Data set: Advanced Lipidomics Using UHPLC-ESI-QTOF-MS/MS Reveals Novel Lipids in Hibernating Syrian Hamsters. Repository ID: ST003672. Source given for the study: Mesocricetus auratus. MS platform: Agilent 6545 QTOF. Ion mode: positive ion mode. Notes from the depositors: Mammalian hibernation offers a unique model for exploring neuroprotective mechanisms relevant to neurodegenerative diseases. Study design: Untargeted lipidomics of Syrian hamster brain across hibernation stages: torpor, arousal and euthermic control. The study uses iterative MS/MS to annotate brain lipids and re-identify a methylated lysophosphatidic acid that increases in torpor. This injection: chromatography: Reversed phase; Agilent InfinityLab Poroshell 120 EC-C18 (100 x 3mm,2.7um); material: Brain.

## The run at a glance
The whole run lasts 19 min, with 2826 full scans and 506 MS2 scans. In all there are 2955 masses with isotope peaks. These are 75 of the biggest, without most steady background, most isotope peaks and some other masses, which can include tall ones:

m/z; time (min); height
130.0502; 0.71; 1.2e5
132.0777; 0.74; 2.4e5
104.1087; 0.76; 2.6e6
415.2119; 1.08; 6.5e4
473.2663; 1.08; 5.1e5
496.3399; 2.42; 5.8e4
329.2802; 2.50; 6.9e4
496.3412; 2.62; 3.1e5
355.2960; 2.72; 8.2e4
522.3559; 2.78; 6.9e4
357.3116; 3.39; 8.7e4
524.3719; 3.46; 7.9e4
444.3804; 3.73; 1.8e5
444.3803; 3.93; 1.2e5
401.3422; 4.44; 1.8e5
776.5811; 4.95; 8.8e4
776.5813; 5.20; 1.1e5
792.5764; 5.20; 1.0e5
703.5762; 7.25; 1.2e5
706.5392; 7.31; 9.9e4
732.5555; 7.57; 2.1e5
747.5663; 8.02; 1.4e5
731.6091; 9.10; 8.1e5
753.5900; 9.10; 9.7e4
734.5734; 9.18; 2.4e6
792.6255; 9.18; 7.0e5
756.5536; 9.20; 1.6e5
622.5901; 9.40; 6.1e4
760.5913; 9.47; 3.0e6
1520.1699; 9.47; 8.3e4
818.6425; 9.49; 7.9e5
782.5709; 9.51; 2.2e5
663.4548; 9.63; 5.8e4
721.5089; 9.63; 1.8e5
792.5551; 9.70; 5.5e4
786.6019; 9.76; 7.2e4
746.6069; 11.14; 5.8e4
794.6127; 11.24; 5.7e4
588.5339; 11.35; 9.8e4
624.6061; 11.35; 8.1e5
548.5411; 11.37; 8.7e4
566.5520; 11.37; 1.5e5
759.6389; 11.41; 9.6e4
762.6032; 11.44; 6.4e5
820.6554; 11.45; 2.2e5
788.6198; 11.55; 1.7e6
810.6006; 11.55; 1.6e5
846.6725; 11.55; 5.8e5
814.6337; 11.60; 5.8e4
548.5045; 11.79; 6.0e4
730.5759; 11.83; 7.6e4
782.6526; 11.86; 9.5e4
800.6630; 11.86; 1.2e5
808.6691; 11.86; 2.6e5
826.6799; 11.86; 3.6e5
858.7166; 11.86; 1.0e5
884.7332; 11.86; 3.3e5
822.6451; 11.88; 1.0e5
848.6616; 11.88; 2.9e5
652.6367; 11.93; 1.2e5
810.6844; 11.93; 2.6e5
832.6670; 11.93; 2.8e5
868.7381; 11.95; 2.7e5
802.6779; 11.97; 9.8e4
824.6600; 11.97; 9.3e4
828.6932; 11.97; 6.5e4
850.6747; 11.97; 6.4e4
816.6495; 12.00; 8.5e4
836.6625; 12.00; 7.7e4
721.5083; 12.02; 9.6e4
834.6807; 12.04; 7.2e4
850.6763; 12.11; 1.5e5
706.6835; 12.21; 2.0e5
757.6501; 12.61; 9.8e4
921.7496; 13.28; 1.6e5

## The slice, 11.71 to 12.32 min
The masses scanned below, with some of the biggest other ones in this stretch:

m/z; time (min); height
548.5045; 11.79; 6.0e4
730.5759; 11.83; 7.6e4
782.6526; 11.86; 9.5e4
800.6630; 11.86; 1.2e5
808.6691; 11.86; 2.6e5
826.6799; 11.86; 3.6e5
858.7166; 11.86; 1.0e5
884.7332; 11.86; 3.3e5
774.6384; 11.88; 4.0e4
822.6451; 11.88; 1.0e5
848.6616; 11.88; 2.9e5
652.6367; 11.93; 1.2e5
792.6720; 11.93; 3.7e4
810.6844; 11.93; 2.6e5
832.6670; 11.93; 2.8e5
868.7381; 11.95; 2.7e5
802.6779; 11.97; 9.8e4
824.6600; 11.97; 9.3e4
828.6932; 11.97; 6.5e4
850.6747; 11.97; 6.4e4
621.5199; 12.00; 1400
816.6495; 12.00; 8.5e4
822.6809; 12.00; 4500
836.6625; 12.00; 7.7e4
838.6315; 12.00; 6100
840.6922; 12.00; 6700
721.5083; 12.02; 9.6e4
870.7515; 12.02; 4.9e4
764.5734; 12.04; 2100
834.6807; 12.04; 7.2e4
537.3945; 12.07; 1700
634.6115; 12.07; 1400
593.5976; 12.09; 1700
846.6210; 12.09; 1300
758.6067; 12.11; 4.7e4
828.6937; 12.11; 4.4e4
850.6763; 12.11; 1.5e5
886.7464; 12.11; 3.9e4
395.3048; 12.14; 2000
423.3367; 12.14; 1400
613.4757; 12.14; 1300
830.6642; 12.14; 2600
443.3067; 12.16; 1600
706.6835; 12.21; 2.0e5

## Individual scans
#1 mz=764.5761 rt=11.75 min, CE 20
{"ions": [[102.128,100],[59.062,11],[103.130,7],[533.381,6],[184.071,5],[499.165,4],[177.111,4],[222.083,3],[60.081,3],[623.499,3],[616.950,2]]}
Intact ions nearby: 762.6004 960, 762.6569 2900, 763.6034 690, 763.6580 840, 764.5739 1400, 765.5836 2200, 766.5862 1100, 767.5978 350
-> Low-mass fragments fit 102.128 C6H16N+, 59.062 C2H7N2+.

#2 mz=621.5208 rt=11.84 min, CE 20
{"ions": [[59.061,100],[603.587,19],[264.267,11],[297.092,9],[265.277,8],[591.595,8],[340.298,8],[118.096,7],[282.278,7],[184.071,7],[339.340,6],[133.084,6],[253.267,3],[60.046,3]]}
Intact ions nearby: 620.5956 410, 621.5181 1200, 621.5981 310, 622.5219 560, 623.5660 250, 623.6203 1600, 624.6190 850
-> Low-mass fragments fit 118.096 C4H12N3O+, 59.061 C2H7N2+.

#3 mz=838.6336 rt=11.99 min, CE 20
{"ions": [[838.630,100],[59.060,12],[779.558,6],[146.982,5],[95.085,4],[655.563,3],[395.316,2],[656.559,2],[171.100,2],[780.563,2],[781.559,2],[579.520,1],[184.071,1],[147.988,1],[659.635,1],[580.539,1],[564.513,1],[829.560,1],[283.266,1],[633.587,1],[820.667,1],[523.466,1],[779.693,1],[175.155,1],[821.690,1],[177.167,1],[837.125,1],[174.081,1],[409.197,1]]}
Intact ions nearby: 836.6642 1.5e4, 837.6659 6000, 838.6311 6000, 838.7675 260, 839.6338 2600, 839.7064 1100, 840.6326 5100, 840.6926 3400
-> Neutral losses: C3H9N to 779.558. Low-mass fragments fit 59.060 C2H7N2+.

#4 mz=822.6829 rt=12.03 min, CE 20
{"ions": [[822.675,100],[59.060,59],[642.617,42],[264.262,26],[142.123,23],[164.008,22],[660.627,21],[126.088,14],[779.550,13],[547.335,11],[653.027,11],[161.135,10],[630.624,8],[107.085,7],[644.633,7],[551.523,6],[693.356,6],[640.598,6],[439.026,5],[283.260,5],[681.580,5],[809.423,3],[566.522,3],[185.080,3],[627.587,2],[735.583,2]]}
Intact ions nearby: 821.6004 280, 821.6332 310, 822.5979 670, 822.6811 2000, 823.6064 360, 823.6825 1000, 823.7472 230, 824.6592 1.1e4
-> Neutral losses: C6H10O5 to 660.627, C6H12O6 to 642.617. Low-mass fragments fit 59.060 C2H7N2+.

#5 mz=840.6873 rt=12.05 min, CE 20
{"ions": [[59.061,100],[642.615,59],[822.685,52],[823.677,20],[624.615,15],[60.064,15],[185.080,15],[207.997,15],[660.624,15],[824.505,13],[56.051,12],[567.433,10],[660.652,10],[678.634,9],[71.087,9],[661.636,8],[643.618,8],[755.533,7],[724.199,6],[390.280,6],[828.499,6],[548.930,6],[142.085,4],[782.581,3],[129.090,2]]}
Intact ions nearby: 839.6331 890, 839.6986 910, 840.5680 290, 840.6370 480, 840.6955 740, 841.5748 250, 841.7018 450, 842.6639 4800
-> Low-mass fragments fit 71.087 C5H11+, 59.061 C2H7N2+, 56.051 C3H6N+. The spectrum may be mixed.

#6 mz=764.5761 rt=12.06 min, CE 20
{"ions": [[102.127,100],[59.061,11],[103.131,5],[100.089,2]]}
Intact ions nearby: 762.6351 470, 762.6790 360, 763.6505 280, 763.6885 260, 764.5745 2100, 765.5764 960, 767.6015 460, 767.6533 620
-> Low-mass fragments fit 102.127 C6H16N+, 59.061 C2H7N2+.

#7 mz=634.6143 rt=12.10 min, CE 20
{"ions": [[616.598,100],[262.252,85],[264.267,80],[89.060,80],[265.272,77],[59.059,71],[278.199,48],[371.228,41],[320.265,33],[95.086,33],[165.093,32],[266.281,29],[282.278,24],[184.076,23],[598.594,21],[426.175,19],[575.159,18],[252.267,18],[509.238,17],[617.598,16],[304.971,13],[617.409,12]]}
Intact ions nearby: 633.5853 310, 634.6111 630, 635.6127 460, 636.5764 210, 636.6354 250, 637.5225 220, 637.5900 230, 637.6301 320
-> Lipid: Cer 41:2;O2 (C41H79NO3, [M+H]+). Sum composition; the individual chains are not resolved.
Annotated peaks: 95.086: C7H11+; 252.267: C17H34N+; 262.252: C18H32N+; 264.267: C18H34N+; 266.281: C18H36N+; 282.278: C18H36NO+; 598.594: C41H76NO+ loss of 2 H2O; 616.598: C41H78NO2+ loss of H2O

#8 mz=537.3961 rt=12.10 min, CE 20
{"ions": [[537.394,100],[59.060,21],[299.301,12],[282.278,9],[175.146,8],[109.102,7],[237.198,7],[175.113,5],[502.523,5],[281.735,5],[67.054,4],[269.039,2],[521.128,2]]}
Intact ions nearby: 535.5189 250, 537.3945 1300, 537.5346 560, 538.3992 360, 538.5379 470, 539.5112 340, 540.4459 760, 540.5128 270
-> Low-mass fragments fit 109.102 C8H13+, 59.060 C2H7N2+.

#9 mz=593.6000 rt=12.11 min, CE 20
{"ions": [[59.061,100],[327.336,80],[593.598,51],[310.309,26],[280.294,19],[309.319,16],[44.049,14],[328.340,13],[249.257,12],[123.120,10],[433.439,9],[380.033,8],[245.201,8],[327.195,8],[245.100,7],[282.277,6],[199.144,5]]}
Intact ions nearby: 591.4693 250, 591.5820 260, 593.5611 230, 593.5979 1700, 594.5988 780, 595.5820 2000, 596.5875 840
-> Best ion formula, uncertain: C38H77N2O2+. This spectrum alone may not be enough to confirm it. (p = 0.74).
Annotated peaks: 44.049: C2H6N+; 59.061: C2H7N2+; 199.144: C10H19N2O2+; 249.257: C18H33+; 282.277: C18H36NO+; 310.309: C20H40NO+; 327.336: C20H43N2O+; 433.439: C30H57O+ loss of C8H20N2O; 593.598: C38H77N2O2+ (precursor)
Possible structures for C38H76N2O2 [M+H]+ (probability): CCCCCCCCCCCCCCCCCC(=O)NCCNC(=O)CCCCCCCCCCCCCCCCC (0.45); N-(2-aminoethyl)-N-octadecanoyloctadecanamide, CCCCCCCCCCCCCCCCCC(=O)N(CCN)C(=O)CCCCCCCCCCCCCCCCC (0.03); none of these (0.52)

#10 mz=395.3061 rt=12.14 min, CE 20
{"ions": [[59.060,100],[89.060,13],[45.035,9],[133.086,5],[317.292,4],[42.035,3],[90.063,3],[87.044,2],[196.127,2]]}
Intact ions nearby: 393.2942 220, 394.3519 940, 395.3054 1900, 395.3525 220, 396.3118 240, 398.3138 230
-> Low-mass fragments fit 89.060 C4H9O2+, 59.060 C2H7N2+, 45.035 C2H5O+.

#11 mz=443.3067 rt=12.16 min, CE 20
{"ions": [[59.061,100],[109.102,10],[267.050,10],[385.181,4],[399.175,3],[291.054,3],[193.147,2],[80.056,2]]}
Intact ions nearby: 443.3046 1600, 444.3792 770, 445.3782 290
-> Low-mass fragments fit 109.102 C8H13+, 59.061 C2H7N2+. Formula candidates: C30H39N2O+, score 0.19.

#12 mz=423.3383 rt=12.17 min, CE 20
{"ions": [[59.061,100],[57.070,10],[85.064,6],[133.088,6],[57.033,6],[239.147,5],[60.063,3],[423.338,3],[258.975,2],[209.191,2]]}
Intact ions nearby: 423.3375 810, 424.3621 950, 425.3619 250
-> Low-mass fragments fit 59.061 C2H7N2+, 57.070 C4H9+, 57.033 C3H5O+. Formula candidates: C28H43N2O+, score 0.42.

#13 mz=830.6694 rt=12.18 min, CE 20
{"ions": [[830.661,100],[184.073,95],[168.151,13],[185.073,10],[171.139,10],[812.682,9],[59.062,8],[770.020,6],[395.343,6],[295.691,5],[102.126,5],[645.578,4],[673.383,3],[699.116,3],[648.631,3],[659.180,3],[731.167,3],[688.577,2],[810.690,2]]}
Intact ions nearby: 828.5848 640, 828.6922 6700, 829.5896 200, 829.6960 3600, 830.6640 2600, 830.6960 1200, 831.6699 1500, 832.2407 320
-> Lipid PC 39:1 (C47H92NO8P, [M+H]+); chains and positions are not fixed. (p = 0.92).
Annotated peaks: 102.126: C6H16N+; 171.139: C10H19O2+; 184.073: C5H15NO4P+; 830.661: C47H93NO8P+ (precursor)

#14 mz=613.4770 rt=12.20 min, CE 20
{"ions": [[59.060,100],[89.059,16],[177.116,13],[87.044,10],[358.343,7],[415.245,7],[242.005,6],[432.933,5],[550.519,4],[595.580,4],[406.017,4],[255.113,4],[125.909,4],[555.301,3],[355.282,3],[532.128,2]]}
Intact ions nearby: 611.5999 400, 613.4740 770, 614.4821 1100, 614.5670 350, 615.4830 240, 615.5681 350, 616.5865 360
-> Low-mass fragments fit 89.059 C4H9O2+, 87.044 C4H7O2+, 59.060 C2H7N2+.

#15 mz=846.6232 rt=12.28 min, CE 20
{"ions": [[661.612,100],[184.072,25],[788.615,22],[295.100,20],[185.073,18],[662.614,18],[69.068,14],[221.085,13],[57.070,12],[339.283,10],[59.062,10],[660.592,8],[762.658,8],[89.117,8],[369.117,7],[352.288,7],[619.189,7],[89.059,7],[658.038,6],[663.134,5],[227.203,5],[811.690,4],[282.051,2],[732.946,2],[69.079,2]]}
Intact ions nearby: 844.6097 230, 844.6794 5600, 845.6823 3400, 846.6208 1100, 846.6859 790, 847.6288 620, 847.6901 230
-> PS 40:1, C46H88NO10P, [M+H]+; phosphatidylserine by its class-specific fragments.
Annotated peaks: 57.070: C4H9+; 660.592: C42H78NO4+ loss of C4H11O6P; 661.612: C43H81O4+ loss of C3H8NO6P

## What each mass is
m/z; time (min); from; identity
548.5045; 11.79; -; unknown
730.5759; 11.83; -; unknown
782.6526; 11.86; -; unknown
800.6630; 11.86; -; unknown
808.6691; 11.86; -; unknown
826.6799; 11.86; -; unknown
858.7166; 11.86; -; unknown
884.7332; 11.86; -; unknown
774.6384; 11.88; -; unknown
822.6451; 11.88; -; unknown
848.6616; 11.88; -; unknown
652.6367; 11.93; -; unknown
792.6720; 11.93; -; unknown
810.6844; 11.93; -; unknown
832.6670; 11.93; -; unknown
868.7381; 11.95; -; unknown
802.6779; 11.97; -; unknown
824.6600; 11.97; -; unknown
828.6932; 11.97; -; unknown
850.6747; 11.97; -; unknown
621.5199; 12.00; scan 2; unknown
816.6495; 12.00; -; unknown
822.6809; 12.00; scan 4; unknown
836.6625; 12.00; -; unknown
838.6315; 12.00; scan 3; unknown
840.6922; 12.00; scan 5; unknown
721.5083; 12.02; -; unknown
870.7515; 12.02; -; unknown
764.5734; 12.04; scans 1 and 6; unknown
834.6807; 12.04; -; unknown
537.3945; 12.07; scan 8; unknown
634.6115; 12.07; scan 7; Cer 41:2;O2, C41H79NO3 [M+H]+
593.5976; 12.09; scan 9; tentatively C38H77N2O2+
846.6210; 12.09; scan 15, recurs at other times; PS 40:1, C46H88NO10P [M+H]+ (perhaps background, or a peak's tail)
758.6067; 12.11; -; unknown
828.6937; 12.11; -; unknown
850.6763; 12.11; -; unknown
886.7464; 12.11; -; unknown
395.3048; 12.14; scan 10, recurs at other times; unknown (perhaps background, or a peak's tail)
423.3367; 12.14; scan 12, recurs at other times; unknown (perhaps background, or a peak's tail)
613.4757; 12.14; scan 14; unknown
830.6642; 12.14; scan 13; PC 39:1, C47H92NO8P [M+H]+
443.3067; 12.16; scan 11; unknown
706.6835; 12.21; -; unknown